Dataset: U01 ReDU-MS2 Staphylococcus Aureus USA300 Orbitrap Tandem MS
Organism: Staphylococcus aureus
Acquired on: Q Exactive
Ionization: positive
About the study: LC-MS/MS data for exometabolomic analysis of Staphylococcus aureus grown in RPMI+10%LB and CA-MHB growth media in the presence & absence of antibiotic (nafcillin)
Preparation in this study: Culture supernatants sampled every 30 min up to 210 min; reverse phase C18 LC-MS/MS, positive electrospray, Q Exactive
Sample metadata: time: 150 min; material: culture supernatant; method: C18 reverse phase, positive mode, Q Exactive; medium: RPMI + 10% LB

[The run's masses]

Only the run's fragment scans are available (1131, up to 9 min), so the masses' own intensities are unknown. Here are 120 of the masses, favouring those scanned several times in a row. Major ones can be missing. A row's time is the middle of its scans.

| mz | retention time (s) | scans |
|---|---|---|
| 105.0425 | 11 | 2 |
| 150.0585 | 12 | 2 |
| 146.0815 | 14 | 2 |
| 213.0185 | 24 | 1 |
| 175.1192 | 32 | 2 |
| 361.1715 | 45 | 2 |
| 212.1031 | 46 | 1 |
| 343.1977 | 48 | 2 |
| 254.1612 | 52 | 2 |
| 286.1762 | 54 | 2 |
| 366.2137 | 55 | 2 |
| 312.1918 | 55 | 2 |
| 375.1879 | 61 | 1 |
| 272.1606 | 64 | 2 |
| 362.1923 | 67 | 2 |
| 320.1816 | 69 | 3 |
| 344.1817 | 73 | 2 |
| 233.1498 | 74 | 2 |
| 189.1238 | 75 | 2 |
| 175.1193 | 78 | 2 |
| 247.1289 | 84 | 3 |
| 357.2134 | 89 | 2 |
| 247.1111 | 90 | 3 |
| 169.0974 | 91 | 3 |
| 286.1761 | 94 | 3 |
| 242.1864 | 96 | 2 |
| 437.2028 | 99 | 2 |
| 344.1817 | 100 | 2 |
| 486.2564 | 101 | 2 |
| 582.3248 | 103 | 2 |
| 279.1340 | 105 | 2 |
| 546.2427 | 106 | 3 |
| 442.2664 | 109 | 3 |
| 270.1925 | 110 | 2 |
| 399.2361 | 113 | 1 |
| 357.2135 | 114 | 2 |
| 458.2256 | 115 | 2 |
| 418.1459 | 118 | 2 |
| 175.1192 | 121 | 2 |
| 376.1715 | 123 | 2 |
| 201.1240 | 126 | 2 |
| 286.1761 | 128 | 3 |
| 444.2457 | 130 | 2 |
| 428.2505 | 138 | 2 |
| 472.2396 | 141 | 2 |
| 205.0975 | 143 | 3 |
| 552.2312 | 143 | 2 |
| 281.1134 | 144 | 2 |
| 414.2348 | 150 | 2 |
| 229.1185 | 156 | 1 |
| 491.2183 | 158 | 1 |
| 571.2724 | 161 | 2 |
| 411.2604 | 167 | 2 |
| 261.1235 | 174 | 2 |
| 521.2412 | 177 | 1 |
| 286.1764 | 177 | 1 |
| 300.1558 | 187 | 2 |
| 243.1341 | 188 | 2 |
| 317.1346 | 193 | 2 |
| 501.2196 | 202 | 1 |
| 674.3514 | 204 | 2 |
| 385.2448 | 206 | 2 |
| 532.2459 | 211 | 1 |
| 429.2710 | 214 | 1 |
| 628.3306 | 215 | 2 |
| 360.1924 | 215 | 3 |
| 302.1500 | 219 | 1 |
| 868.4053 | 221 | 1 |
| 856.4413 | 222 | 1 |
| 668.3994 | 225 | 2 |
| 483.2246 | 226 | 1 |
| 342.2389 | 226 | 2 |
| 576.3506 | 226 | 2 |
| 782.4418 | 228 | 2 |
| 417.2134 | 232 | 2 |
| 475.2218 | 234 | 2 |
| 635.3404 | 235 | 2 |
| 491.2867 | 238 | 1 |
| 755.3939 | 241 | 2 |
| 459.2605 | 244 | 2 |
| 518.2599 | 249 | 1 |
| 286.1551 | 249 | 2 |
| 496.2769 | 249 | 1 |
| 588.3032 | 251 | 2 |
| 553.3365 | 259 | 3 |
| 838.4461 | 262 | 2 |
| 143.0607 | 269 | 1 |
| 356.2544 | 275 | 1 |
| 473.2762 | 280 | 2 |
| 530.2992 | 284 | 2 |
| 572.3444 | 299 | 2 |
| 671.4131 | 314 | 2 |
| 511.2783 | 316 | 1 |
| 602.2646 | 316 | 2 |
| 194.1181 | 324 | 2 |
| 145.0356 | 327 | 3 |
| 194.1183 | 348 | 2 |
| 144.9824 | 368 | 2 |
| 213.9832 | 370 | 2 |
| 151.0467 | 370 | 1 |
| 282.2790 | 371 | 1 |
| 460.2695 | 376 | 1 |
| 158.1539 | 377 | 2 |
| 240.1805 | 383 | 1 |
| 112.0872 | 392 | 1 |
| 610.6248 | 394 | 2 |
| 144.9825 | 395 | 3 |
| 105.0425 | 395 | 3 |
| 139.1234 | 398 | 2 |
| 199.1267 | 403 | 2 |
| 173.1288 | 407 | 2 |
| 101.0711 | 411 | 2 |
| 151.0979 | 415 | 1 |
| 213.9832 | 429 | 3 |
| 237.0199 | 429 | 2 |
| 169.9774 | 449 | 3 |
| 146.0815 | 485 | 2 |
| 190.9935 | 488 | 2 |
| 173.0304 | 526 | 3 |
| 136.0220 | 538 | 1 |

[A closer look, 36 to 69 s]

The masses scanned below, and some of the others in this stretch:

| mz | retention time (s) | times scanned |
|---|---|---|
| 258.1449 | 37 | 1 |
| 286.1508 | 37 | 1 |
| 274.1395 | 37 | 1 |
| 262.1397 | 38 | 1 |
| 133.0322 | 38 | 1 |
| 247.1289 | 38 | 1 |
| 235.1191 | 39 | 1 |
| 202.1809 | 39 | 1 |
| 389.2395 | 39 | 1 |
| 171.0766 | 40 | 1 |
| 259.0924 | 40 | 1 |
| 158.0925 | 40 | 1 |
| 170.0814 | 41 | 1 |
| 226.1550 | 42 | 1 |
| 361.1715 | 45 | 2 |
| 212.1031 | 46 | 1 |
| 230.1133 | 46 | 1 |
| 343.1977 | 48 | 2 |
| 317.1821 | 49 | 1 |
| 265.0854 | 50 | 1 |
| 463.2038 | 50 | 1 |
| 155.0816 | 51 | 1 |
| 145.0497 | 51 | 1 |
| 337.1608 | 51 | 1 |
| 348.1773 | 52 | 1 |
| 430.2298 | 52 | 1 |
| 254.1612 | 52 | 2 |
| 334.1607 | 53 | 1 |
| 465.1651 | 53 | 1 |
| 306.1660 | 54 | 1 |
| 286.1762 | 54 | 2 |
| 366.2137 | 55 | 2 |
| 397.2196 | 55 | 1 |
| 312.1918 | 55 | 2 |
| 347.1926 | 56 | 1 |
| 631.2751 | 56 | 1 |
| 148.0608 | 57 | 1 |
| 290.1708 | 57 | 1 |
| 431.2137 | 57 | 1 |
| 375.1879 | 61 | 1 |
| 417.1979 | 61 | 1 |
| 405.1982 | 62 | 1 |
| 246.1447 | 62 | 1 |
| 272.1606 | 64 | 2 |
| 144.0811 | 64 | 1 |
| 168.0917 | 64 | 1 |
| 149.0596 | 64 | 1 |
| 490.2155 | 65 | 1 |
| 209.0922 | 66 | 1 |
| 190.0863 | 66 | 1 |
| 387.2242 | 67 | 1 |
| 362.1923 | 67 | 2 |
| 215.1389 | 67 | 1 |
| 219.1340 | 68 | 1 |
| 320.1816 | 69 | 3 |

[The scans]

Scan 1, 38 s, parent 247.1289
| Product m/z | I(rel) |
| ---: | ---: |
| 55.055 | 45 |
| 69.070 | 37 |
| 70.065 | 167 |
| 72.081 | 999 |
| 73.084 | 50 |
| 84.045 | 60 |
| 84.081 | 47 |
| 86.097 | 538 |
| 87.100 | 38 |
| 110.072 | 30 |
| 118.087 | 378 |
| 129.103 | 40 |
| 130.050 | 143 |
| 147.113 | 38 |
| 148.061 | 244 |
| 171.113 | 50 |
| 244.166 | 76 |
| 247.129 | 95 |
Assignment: C10H19N2O5+; most likely C10H18N2O5 as [M+H]+. No structure assigned. Confidence 0.97. Class: Carboxylic acids and derivatives.
Assigned peaks: 55.055: C4H7+ (loss of C6H12N2O5) | 70.065: C4H8N+ (loss of C6H11NO5) | 72.081: C4H10N+ (loss of C6H9NO5) | 84.045: C4H6NO+ (loss of C6H13NO4) | 84.081: C5H10N+ (loss of C5H9NO5) | 86.097: C5H12N+ (loss of C5H7NO5) | 118.087: C5H12NO2+ (loss of C5H7NO3) | 129.103: C6H13N2O+ (loss of C4H6O4) | 130.050: C5H8NO3+ (loss of C5H11NO2) | 148.061: C5H10NO4+ (loss of C5H9NO) | 171.113: C8H15N2O2+ (loss of C2H4O3) | 247.129: C10H19N2O5+ (precursor)

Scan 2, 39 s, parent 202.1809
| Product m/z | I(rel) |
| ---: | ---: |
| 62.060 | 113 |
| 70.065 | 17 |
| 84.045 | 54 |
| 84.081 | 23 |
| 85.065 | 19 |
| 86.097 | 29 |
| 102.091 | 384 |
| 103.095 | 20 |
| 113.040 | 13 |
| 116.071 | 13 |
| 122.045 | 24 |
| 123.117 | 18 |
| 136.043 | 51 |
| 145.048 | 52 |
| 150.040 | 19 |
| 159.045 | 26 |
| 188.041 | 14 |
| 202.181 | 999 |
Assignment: Tentative: 4-Hydroxy-1-(2-hydroxyethyl)-2,2,6,6-tetramethylpiperidine (C11H23NO2, [M+H]+), C(CO)N1C(C)(C)CC(O)CC1(C)C, or a close isomer.
Assigned peaks: 62.060: C2H8NO+ (loss of C9H16O) | 84.081: C5H10N+ (loss of C6H14O2) | 85.065: C5H9O+ (loss of C6H15NO) | 102.091: C5H12NO+ (loss of C6H12O) | 123.117: C9H15+ | 202.181: C11H24NO2+ (precursor)

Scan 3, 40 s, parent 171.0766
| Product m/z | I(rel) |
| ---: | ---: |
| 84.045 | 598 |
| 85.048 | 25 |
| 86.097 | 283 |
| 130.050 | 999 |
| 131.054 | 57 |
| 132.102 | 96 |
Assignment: Ion formula C7H11N2O3+; adduct and structure open. Confidence 1.00. Class: Carboxylic acids and derivatives.
Assigned peaks: 84.045: C4H6NO+ (loss of C3H5NO2) | 130.050: C5H8NO3+ (loss of C2H3N)

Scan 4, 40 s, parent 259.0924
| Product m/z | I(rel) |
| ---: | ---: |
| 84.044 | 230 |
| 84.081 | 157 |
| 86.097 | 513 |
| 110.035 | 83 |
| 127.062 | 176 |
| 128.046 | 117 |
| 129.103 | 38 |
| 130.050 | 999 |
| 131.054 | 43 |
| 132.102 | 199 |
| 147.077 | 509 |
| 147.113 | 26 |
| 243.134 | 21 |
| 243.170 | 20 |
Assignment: Ion formula C10H15N2O6+; adduct and structure open. Confidence 1.00. Class: Carboxylic acids and derivatives.
Assigned peaks: 84.044: C4H6NO+ (loss of C6H9NO5) | 84.081: C5H10N+ (loss of C5H5NO6) | 86.097: C5H12N+ (loss of C5H3NO6) | 130.050: C5H8NO3+ (loss of C5H7NO3) | 147.077: C5H11N2O3+ (loss of C5H4O3)

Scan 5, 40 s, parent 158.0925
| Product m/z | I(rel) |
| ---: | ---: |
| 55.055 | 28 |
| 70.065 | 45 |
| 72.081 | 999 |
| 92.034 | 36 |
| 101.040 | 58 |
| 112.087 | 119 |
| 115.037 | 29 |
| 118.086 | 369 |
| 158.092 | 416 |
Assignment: Ion formula C6H12N3O2+; adduct and structure open. Confidence 1.00.
Assigned peaks: 70.065: C4H8N+ (loss of C2H4N2O2) | 72.081: C4H10N+ (loss of C2H2N2O2) | 112.087: C5H10N3+ (loss of CH2O2) | 118.086: C5H12NO2+ (loss of CN2) | 158.092: C6H12N3O2+ (precursor)

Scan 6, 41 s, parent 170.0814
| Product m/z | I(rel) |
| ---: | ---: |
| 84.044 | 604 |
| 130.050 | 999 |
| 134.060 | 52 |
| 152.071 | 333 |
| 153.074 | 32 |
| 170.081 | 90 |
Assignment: C8H12NO3+; most likely C8H11NO3 as [M+H]+. No structure assigned. Confidence 0.92.
Assigned peaks: 84.044: C4H6NO+ (loss of C4H6O2) | 130.050: C5H8NO3+ (loss of C3H4) | 134.060: C8H8NO+ (loss of 2 H2O) | 152.071: C8H10NO2+ (loss of H2O) | 170.081: C8H12NO3+ (precursor)
Chance of each structure for C8H11NO3 [M+H]+: 35% pyridoxine, Cc1ncc(CO)c(CO)c1O | 65% other

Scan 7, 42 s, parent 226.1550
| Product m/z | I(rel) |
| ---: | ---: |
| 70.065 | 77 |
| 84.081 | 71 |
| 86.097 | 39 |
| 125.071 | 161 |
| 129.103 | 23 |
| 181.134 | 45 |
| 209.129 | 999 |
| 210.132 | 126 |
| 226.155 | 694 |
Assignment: C11H20N3O2+; most likely C11H19N3O2 as [M+H]+. No structure assigned. Confidence 0.98. Class: Carboxylic acids and derivatives.
Assigned peaks: 70.065: C4H8N+ (loss of C7H12N2O2) | 84.081: C5H10N+ (loss of C6H10N2O2) | 125.071: C6H9N2O+ (loss of C5H11NO) | 181.134: C10H17N2O+ (loss of CH3NO) | 209.129: C11H17N2O2+ (loss of NH3) | 226.155: C11H20N3O2+ (precursor)
Chance of each structure for C11H19N3O2 [M+H]+: 40% NCCCCC1NC(=O)C2CCCN2C1=O | 60% other

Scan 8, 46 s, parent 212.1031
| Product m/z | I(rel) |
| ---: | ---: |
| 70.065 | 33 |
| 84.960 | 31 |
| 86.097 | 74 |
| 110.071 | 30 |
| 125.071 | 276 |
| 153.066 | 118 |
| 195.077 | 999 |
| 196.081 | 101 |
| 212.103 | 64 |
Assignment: C9H14N3O3+; most likely C9H13N3O3 as [M+H]+. No structure assigned. Confidence 0.94. Class: Carboxylic acids and derivatives.
Assigned peaks: 86.097: C5H12N+ (loss of C4H2N2O3) | 125.071: C6H9N2O+ (loss of C3H5NO2) | 153.066: C7H9N2O2+ (loss of C2H5NO) | 195.077: C9H11N2O3+ (loss of NH3) | 212.103: C9H14N3O3+ (precursor)
Chance of each structure for C9H13N3O3 [M+H]+: 21% NC(=O)CC1NC(=O)C2CCCN2C1=O (in silico) | 79% other

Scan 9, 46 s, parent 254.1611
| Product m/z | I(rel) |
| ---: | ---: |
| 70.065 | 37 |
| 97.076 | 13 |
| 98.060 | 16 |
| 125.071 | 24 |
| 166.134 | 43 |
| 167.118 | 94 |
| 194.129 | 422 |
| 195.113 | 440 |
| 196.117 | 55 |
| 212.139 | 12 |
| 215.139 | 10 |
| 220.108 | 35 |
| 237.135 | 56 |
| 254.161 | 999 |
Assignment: [M+H]+ of C11H19N5O2; a weak lead is Verpacamide A, NC(N)=NCCCC1NC(=O)C2CCCN2C1=O or something close to it. Confidence 0.59. Class: Carboxylic acids and derivatives.
Assigned peaks: 70.065: C4H8N+ (loss of C7H12N4O2) | 125.071: C6H9N2O+ (loss of C5H11N3O) | 166.134: C9H16N3+ (loss of C2H4N2O2) | 167.118: C9H15N2O+ (loss of C2H5N3O) | 194.129: C10H16N3O+ (loss of CH4N2O) | 195.113: C10H15N2O2+ (loss of CH5N3) | 237.135: C11H17N4O2+ (loss of NH3) | 254.161: C11H20N5O2+ (precursor)

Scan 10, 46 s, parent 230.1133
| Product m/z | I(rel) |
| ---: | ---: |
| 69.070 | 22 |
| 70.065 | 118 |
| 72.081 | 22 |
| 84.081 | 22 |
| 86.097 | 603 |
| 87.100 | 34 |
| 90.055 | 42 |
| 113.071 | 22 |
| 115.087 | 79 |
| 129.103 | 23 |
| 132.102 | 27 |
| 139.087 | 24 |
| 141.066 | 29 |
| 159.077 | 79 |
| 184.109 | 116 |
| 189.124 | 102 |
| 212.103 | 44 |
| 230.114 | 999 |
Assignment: Ion formula C9H16N3O4+; adduct and structure open. Confidence 0.98.
Assigned peaks: 70.065: C4H8N+ (loss of C5H8N2O4) | 86.097: C5H12N+ (loss of C4H4N2O4) | 90.055: C3H8NO2+ (loss of C6H8N2O2) | 115.087: C5H11N2O+ (loss of C4H5NO3) | 132.102: C6H14NO2+ (loss of C3H2N2O2) | 141.066: C6H9N2O2+ (loss of C3H7NO2) | 159.077: C6H11N2O3+ (loss of C3H5NO) | 184.109: C8H14N3O2+ (loss of CH2O2) | 212.103: C9H14N3O3+ (loss of H2O) | 230.114: C9H16N3O4+ (precursor)

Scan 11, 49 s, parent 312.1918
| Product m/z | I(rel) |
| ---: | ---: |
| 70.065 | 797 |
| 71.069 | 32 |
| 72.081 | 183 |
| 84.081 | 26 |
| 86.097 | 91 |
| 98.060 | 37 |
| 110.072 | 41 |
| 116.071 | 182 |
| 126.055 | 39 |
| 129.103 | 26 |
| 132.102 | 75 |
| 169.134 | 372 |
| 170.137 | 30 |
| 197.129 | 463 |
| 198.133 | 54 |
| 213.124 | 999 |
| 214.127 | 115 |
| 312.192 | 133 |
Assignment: C15H25N3O4, seen as [M+H]+. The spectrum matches Val-pro-pro, CC(C)C(N)C(=O)N1CCCC1C(=O)N1CCCC1C(=O)O (MSI level 2). Compound class: Organic Polymers > Polypeptides.
Assigned peaks: 70.065: C4H8N+ pyrrolinium (proline/pyrrolidine immonium) | 72.081: C4H10N+ valine immonium | 116.071: C5H10NO2+ (piece *N1CCCC1C(=O)O) | 169.134: C9H17N2O+ (piece *C1CCCN1C(=O)C(N)C(C)C) | 197.129: C10H17N2O2+ (piece *C(=O)C1CCCN1C(=O)C(N)C(C)C) | 213.124: C10H17N2O3+ (piece *N1CCCC1C(=O)N1CCCC1C(=O)O) | 312.192: C15H26N3O4+ (precursor)

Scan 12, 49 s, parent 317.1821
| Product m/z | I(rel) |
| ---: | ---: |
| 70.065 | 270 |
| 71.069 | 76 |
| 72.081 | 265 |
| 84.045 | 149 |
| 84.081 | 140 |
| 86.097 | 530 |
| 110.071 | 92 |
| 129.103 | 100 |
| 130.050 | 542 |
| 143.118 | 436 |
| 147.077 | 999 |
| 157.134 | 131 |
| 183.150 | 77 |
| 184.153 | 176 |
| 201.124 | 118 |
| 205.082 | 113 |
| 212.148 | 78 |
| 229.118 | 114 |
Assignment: C13H25N4O5+; most likely C13H24N4O5 as [M+H]+. No structure assigned. Confidence 0.95.
Assigned peaks: 70.065: C4H8N+ | 72.081: C4H10N+ | 84.045: C4H6NO+ | 84.081: C5H10N+ | 86.097: C5H12N+ | 110.071: C5H8N3+ | 129.103: C6H13N2O+ (loss of C7H12N2O4) | 130.050: C5H8NO3+ (loss of C8H17N3O2) | 143.118: C7H15N2O+ (loss of C6H10N2O4) | 147.077: C5H11N2O3+ (loss of C8H14N2O2) | 157.134: C8H17N2O+ (loss of C5H8N2O4) | 183.150: C10H19N2O+ (loss of C3H6N2O4) | 201.124: C9H17N2O3+ (loss of C4H8N2O2) | 205.082: C7H13N2O5+ (loss of C6H12N2) | 229.118: C10H17N2O4+ (loss of C3H8N2O)
Chance of each structure for C13H24N4O5 [M+H]+: 16% Gly-Leu-Gln, CC(C)CC(NC(=O)CN)C(=O)NC(CCC(N)=O)C(=O)O | 12% Gly-Ile-Gln, CCC(C)C(NC(=O)CN)C(=O)NC(CCC(N)=O)C(=O)O | 72% other

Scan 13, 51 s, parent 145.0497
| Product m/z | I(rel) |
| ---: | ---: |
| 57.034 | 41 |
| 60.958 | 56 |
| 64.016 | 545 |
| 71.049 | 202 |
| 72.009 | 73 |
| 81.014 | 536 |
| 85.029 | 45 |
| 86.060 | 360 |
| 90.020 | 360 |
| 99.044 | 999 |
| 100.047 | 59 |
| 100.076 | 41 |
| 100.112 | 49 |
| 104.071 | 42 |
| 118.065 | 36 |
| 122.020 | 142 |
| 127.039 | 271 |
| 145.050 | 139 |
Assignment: Ion formula C6H9O4+; adduct and structure open. Confidence 0.98.
Assigned peaks: 57.034: C3H5O+ (loss of C3H4O3) | 71.049: C4H7O+ (loss of C2H2O3) | 85.029: C4H5O2+ (loss of C2H4O2) | 99.044: C5H7O2+ (loss of CH2O2) | 127.039: C6H7O3+ (loss of H2O) | 145.050: C6H9O4+ (precursor)

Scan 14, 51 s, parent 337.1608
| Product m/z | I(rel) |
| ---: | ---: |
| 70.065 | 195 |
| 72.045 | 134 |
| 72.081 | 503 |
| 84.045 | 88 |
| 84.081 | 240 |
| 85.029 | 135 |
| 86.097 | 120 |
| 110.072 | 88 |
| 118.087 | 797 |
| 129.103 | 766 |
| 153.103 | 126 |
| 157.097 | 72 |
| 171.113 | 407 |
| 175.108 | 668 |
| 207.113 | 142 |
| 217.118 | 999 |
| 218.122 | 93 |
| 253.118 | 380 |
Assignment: C13H25N2O8+; most likely C13H24N2O8 as [M+H]+. No structure assigned. Confidence 0.98. Class: Carboxylic acids and derivatives.
Assigned peaks: 70.065: C4H8N+ | 72.045: C3H6NO+ | 72.081: C4H10N+ | 84.045: C4H6NO+ | 84.081: C5H10N+ | 85.029: C4H5O2+ | 86.097: C5H12N+ | 118.087: C5H12NO2+ | 129.103: C6H13N2O+ | 153.103: C8H13N2O+ (loss of C5H12O7) | 157.097: C7H13N2O2+ (loss of C6H12O6) | 171.113: C8H15N2O2+ (loss of C5H10O6) | 175.108: C7H15N2O3+ (loss of C6H10O5) | 207.113: C11H15N2O2+ | 217.118: C9H17N2O4+ (loss of C4H8O4) | 253.118: C12H17N2O4+
Chance of each structure for C13H24N2O8 [M+H]+: 8% CC(C)C(NC(=O)CNC1OC(CO)C(O)C(O)C1O)C(=O)O (in silico) | 3% CC(C)C(NC(=O)CNC(C=O)C(O)C(O)C(O)CO)C(=O)O (in silico) | 3% CC(C)C(NC(=O)CNC1C(O)OC(CO)C(O)C1O)C(=O)O (in silico) | 86% other

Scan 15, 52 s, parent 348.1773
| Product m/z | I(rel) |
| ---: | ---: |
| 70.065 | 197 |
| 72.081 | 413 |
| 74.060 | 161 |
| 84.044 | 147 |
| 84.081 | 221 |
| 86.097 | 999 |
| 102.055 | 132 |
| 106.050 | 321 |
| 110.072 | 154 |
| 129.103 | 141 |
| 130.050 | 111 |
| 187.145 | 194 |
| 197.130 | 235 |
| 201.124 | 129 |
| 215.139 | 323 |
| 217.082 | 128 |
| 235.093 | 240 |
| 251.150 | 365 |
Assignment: [M+H]+ of C14H25N3O7; a weak lead is Glu-Leu-Ser, CC(C)CC(NC(=O)C(N)CCC(=O)O)C(=O)NC(CO)C(=O)O or something close to it. Confidence 0.50. Class: Polypeptides.
Assigned peaks: 70.065: C4H8N+ | 72.081: C4H10N+ | 74.060: C3H8NO+ | 84.044: C4H6NO+ | 84.081: C5H10N+ | 86.097: C5H12N+ | 102.055: C4H8NO2+ | 106.050: C3H8NO3+ | 110.072: C5H8N3+ | 129.103: C6H13N2O+ | 130.050: C5H8NO3+ | 187.145: C9H19N2O2+ (loss of C5H7NO5) | 197.130: C10H17N2O2+ (loss of C4H9NO5) | 201.124: C9H17N2O3+ (loss of C5H9NO4) | 215.139: C10H19N2O3+ (loss of C4H7NO4) | 217.082: C8H13N2O5+ (loss of C6H13NO2) | 235.093: C8H15N2O6+ (loss of C6H11NO) | 251.150: C11H23O6+ (loss of C3H3N3O)
Chance of each structure for C14H25N3O7 [M+H]+: 4% Glu-Leu-Ser, CC(C)CC(NC(=O)C(N)CCC(=O)O)C(=O)NC(CO)C(=O)O | 4% Leu-Glu-Ser, CC(C)CC(N)C(=O)NC(CCC(=O)O)C(=O)NC(CO)C(=O)O | 4% Ile-Glu-Ser, CCC(C)C(N)C(=O)NC(CCC(=O)O)C(=O)NC(CO)C(=O)O | 88% other

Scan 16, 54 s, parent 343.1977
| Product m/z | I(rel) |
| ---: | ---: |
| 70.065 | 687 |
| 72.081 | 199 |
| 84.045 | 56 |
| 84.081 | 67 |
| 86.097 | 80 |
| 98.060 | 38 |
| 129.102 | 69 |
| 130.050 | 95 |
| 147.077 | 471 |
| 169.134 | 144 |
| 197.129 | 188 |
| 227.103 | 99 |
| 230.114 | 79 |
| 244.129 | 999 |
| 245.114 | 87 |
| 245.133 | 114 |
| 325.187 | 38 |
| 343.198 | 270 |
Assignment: [M+H]+ of C15H26N4O5; a weak lead is Val-Pro-Gln, CC(C)C(N)C(=O)N1CCCC1C(=O)NC(CCC(N)=O)C(=O)O or something close to it. Confidence 0.70. Class: Carboxylic acids and derivatives.
Assigned peaks: 70.065: C4H8N+ | 72.081: C4H10N+ | 84.045: C4H6NO+ | 84.081: C5H10N+ | 86.097: C5H12N+ | 129.102: C6H13N2O+ | 130.050: C5H8NO3+ | 147.077: C5H11N2O3+ (loss of C10H16N2O2) | 169.134: C9H17N2O+ (loss of C6H10N2O4) | 197.129: C10H17N2O2+ (loss of C5H10N2O3) | 227.103: C10H15N2O4+ (loss of C5H12N2O) | 230.114: C9H16N3O4+ (loss of C6H11NO) | 244.129: C10H18N3O4+ (loss of C5H9NO) | 245.114: C10H17N2O5+ (loss of C5H10N2) | 343.198: C15H27N4O5+ (precursor)

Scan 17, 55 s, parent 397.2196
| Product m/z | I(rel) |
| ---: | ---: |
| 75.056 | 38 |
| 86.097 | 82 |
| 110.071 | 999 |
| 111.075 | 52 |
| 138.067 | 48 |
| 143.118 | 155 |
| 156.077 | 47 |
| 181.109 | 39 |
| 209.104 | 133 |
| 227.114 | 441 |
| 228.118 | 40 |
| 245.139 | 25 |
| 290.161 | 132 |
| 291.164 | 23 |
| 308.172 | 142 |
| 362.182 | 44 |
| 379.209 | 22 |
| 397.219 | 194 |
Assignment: C17H29N6O5+; most likely C17H28N6O5 as [M+H]+. No structure assigned. Confidence 1.00. Class: Polypeptides.
Assigned peaks: 86.097: C5H12N+ | 110.071: C5H8N3+ | 138.067: C6H8N3O+ | 143.118: C7H15N2O+ | 156.077: C6H10N3O2+ | 209.104: C9H13N4O2+ (loss of C8H16N2O3) | 227.114: C9H15N4O3+ (loss of C8H14N2O2) | 290.161: C14H20N5O2+ (loss of C3H9NO3) | 308.172: C14H22N5O3+ (loss of C3H7NO2) | 362.182: C17H24N5O4+ (loss of H2O + NH3) | 397.219: C17H29N6O5+ (precursor)
Chance of each structure for C17H28N6O5 [M+H]+: 12% CC(C)CC(NC(=O)CN)C(=O)NC(Cc1cnc[nH]1)C(=O)NC(C)C(=O)O (in silico) | 10% CCC(C)C(NC(=O)CN)C(=O)NC(Cc1cnc[nH]1)C(=O)NC(C)C(=O)O (in silico) | 78% other

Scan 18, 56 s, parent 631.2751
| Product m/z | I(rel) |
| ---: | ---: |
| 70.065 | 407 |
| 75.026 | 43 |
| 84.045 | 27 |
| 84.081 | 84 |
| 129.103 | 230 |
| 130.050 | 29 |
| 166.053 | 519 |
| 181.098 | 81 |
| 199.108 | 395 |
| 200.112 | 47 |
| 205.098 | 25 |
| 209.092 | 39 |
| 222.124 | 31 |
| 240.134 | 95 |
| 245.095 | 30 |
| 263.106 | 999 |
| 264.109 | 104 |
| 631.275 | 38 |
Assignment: Ion formula C26H43N6O10S+; adduct and structure open. Confidence 0.95.
Assigned peaks: 70.065: C4H8N+ | 75.026: C3H7S+ | 84.081: C5H10N+ | 129.103: C6H13N2O+ | 166.053: C5H12NO3S+ | 181.098: C9H13N2O2+ | 199.108: C9H15N2O3+ | 240.134: C11H18N3O3+ | 631.275: C26H43N6O10S+ (precursor)

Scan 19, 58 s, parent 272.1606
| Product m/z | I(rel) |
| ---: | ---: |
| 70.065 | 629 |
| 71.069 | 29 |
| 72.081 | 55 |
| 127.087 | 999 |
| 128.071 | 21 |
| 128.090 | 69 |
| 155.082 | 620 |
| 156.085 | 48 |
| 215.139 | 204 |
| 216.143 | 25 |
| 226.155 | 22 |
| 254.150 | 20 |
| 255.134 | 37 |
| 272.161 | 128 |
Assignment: Ion formula C12H22N3O4+; adduct and structure open. Confidence 1.00. Class: Polypeptides.
Assigned peaks: 70.065: C4H8N+ | 72.081: C4H10N+ | 127.087: C6H11N2O+ (loss of C6H11NO3) | 155.082: C7H11N2O2+ (loss of C5H11NO2) | 215.139: C10H19N2O3+ (loss of C2H3NO) | 272.161: C12H22N3O4+ (precursor)

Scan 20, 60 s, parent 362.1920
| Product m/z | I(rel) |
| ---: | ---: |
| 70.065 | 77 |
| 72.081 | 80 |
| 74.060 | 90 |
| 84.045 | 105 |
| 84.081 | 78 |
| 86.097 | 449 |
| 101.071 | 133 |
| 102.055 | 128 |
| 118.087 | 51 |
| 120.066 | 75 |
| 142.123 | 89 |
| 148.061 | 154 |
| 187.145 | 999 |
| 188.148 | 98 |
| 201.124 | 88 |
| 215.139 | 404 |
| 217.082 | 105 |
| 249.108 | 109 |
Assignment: C15H28N3O7+; most likely C15H27N3O7 as [M+H]+. No structure assigned. Confidence 0.97. Class: Polypeptides.
Assigned peaks: 70.065: C4H8N+ | 72.081: C4H10N+ | 74.060: C3H8NO+ | 84.045: C4H6NO+ | 84.081: C5H10N+ | 86.097: C5H12N+ | 101.071: C4H9N2O+ | 102.055: C4H8NO2+ | 118.087: C5H12NO2+ | 120.066: C4H10NO3+ | 142.123: C8H16NO+ | 148.061: C5H10NO4+ | 187.145: C9H19N2O2+ (loss of C6H9NO5) | 201.124: C9H17N2O3+ (loss of C6H11NO4) | 215.139: C10H19N2O3+ (loss of C5H9NO4) | 217.082: C8H13N2O5+ (loss of C7H15NO2) | 249.108: C9H17N2O6+ (loss of C6H11NO)
Chance of each structure for C15H27N3O7 [M+H]+: 12% Leu-Thr-Glu, CC(C)CC(N)C(=O)NC(C(=O)NC(CCC(=O)O)C(=O)O)C(C)O | 9% Ile-Thr-Glu, CCC(C)C(N)C(=O)NC(C(=O)NC(CCC(=O)O)C(=O)O)C(C)O | 79% other

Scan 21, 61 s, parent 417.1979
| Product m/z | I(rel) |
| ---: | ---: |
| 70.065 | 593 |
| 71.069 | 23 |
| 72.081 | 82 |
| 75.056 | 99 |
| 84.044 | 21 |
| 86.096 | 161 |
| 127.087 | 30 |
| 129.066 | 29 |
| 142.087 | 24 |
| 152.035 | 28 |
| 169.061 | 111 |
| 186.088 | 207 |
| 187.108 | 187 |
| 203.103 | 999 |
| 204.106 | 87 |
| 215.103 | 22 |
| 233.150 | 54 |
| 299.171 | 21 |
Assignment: C17H29N4O8+; most likely C17H28N4O8 as [M+H]+. No structure assigned. Confidence 0.92. Class: Polypeptides.
Assigned peaks: 70.065: C4H8N+ | 72.081: C4H10N+ | 75.056: C2H7N2O+ | 86.096: C5H12N+ | 169.061: C7H9N2O3+ | 186.088: C7H12N3O3+ | 187.108: C8H15N2O3+ | 203.103: C8H15N2O4+ | 233.150: C10H21N2O4+ (loss of C7H8N2O4)
Chance of each structure for C17H28N4O8 [M+H]+: 16% CC(C)C(NC(=O)C(N)CC(=O)O)C(=O)N1CCCC1C(=O)NC(CO)C(=O)O (in silico) | 84% other

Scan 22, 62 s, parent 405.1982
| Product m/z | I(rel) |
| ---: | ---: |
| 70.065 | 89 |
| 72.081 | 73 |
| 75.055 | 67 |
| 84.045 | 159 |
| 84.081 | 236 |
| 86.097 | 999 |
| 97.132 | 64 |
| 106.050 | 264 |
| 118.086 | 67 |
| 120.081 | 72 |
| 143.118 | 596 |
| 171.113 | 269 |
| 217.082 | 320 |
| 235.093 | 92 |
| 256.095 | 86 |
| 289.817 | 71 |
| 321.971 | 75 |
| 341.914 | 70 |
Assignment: Tentative composition C16H29N4O8+. Confidence 0.83.
Assigned peaks: 70.065: C4H8N+ | 72.081: C4H10N+ | 75.055: C2H7N2O+ | 84.045: C4H6NO+ | 84.081: C5H10N+ | 86.097: C5H12N+ | 106.050: C3H8NO3+ | 118.086: C5H12NO2+ | 120.081: C8H10N+ | 143.118: C7H15N2O+ | 171.113: C8H15N2O2+ | 217.082: C8H13N2O5+ (loss of C8H16N2O3) | 235.093: C8H15N2O6+ (loss of C8H14N2O2)
Chance of each structure for C16H28N4O8 [M+H]+: 12% CC(C)CC(N)C(=O)NCC(=O)NC(CO)C(=O)NC(CCC(=O)O)C(=O)O | 4% CCC(C)C(NC(=O)CN)C(=O)NC(CCC(=O)O)C(=O)NC(CO)C(=O)O (in silico) | 84% other

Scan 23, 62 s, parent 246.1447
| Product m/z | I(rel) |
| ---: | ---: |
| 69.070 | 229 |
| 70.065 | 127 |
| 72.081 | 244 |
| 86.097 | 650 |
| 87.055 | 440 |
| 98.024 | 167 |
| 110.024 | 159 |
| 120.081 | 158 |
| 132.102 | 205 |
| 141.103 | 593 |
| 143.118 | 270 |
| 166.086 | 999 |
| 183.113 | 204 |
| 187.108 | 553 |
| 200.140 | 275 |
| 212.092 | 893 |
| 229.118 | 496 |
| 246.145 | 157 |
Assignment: Ion formula C10H20N3O4+; adduct and structure open. Confidence 1.00. Class: Carboxylic acids and derivatives.
Assigned peaks: 69.070: C5H9+ (loss of C5H11N3O4) | 70.065: C4H8N+ (loss of C6H12N2O4) | 72.081: C4H10N+ (loss of C6H10N2O4) | 86.097: C5H12N+ (loss of C5H8N2O4) | 87.055: C3H7N2O+ (loss of C7H13NO3) | 98.024: C4H4NO2+ (loss of C6H16N2O2) | 110.024: C5H4NO2+ | 120.081: C8H10N+ | 132.102: C6H14NO2+ (loss of C4H6N2O2) | 141.103: C7H13N2O+ (loss of C3H7NO3) | 143.118: C7H15N2O+ (loss of C3H5NO3) | 166.086: C9H12NO2+ | 183.113: C9H15N2O2+ (loss of CH5NO2) | 187.108: C8H15N2O3+ (loss of C2H5NO) | 200.140: C9H18N3O2+ (loss of CH2O2) | 229.118: C10H17N2O4+ (loss of NH3) | 246.145: C10H20N3O4+ (precursor)

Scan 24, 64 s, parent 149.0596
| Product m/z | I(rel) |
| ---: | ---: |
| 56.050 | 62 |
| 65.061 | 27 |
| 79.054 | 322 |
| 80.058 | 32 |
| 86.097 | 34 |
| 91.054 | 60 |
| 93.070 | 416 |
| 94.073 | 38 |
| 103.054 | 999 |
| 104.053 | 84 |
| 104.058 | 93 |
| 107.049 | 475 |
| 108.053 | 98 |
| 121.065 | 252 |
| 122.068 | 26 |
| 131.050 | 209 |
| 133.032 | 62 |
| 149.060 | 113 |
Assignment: Ion formula C9H9O2+; adduct and structure open. Confidence 1.00.
Assigned peaks: 79.054: C6H7+ (loss of C3H2O2) | 91.054: C7H7+ (loss of C2H2O2) | 93.070: C7H9+ (loss of C2O2) | 103.054: C8H7+ (loss of CH2O2) | 107.049: C7H7O+ (loss of C2H2O) | 121.065: C8H9O+ (loss of CO) | 131.050: C9H7O+ (loss of H2O) | 149.060: C9H9O2+ (precursor)

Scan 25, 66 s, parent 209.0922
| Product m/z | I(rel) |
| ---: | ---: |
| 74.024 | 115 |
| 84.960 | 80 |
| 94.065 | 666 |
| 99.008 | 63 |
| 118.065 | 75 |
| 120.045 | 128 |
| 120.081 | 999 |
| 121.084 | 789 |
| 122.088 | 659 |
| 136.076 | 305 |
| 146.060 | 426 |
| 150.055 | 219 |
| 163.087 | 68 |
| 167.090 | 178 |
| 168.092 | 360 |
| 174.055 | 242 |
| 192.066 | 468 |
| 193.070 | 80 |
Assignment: [M+H]+ of C10H12N2O3: Kynurenine, Nc1ccccc1C(=O)CC(N)C(=O)O. Confidence 0.94. Class: Organooxygen compounds.
Assigned peaks: 74.024: C2H4NO2+ (loss of C8H9NO) | 94.065: C6H8N+ (piece *c1ccccc1N) | 99.008: C4H3O3+ (loss of C6H10N2) | 118.065: C8H8N+ (loss of C2H5NO3) | 120.045: C7H6NO+ (piece *C(=O)c1ccccc1N) | 120.081: C8H10N+ (loss of C2H3NO3) | 136.076: C8H10NO+ (piece *CC(=O)c1ccccc1N) | 146.060: C9H8NO+ (loss of CH5NO2) | 150.055: C8H8NO2+ (loss of C2H5NO) | 163.087: C9H11N2O+ (loss of CH2O2) | 174.055: C10H8NO2+ (loss of H2O + NH3) | 192.066: C10H10NO3+ (loss of NH3)
Chance of each structure for C10H12N2O3 [M+H]+: 94% Kynurenine, Nc1ccccc1C(=O)CC(N)C(=O)O | 6% other

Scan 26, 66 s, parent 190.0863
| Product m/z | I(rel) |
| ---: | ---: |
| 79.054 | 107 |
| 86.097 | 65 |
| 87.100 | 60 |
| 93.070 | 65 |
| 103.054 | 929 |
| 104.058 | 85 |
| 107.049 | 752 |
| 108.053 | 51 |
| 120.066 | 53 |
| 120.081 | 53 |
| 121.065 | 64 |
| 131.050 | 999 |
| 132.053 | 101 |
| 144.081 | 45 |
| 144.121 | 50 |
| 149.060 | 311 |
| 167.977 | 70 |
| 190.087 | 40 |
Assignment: Ion formula C11H12NO2+; adduct and structure open. Confidence 1.00.
Assigned peaks: 79.054: C6H7+ (loss of C5H5NO2) | 93.070: C7H9+ (loss of C4H3NO2) | 103.054: C8H7+ (loss of C3H5NO2) | 107.049: C7H7O+ (loss of C4H5NO) | 120.081: C8H10N+ (loss of C3H2O2) | 121.065: C8H9O+ (loss of C3H3NO) | 131.050: C9H7O+ (loss of C2H5NO) | 144.081: C10H10N+ (loss of CH2O2) | 149.060: C9H9O2+ (loss of C2H3N) | 190.087: C11H12NO2+ (precursor)

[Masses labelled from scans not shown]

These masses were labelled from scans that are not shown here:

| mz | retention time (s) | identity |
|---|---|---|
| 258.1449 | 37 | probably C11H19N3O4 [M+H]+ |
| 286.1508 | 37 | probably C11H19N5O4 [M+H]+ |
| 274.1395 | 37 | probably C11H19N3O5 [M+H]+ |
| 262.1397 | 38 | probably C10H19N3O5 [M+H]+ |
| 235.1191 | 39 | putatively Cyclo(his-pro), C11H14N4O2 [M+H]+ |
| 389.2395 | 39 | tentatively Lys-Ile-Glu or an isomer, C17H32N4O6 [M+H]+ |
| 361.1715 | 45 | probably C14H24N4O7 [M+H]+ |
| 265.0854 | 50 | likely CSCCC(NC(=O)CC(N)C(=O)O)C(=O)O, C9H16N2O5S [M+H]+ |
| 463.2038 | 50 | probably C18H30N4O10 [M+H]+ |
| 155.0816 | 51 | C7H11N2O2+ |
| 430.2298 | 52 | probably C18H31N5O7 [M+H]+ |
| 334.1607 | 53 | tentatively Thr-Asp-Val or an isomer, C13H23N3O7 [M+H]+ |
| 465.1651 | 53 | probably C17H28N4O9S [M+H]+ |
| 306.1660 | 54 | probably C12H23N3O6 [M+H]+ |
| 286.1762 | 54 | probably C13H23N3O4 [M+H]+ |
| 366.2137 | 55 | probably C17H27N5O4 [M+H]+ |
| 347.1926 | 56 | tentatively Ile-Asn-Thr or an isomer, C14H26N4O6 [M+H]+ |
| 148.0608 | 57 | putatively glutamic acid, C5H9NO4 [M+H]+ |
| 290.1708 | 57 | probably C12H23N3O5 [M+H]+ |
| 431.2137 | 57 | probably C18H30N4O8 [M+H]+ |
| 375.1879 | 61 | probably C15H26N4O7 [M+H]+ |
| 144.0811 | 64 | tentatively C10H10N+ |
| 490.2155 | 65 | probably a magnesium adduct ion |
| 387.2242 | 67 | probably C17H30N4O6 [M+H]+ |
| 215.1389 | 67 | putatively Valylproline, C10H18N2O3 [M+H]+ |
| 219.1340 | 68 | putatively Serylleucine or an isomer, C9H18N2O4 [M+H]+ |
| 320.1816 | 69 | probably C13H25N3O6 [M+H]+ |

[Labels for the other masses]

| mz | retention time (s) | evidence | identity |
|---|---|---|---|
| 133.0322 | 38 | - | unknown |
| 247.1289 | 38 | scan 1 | probably C10H18N2O5 [M+H]+ |
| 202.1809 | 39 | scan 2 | tentatively 4-Hydroxy-1-(2-hydroxyethyl)-2,2,6,6-tetramethylpiperidine or an isomer, C11H23NO2 [M+H]+, usually a lab contaminant |
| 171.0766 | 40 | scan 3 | C7H11N2O3+ |
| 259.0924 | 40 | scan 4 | C10H15N2O6+ |
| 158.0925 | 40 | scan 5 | C6H12N3O2+ |
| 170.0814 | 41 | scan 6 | probably C8H11NO3 [M+H]+ |
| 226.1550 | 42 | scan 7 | probably C11H19N3O2 [M+H]+ |
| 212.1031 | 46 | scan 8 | probably C9H13N3O3 [M+H]+ |
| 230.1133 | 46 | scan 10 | C9H16N3O4+ |
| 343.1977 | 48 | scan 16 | tentatively Val-Pro-Gln or an isomer, C15H26N4O5 [M+H]+ |
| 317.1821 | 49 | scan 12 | probably C13H24N4O5 [M+H]+ |
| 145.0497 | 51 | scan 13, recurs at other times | C6H9O4+ (perhaps background, or a peak's tail) |
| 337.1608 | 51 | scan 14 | probably C13H24N2O8 [M+H]+ |
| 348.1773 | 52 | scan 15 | tentatively Glu-Leu-Ser or an isomer, C14H25N3O7 [M+H]+ |
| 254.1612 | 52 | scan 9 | tentatively Verpacamide A or an isomer, C11H19N5O2 [M+H]+ |
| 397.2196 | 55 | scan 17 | probably C17H28N6O5 [M+H]+ |
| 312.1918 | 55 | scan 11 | putatively Val-pro-pro, C15H25N3O4 [M+H]+ |
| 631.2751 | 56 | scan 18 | C26H43N6O10S+ |
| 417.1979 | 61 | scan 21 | probably C17H28N4O8 [M+H]+ |
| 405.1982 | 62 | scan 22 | tentatively C16H29N4O8+ |
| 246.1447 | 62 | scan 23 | C10H20N3O4+ |
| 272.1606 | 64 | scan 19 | C12H22N3O4+ |
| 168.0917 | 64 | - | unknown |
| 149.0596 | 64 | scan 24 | C9H9O2+ |
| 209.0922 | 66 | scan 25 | Kynurenine, C10H12N2O3 [M+H]+ |
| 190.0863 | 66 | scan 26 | C11H12NO2+ |
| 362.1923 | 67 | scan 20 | probably C15H27N3O7 [M+H]+ |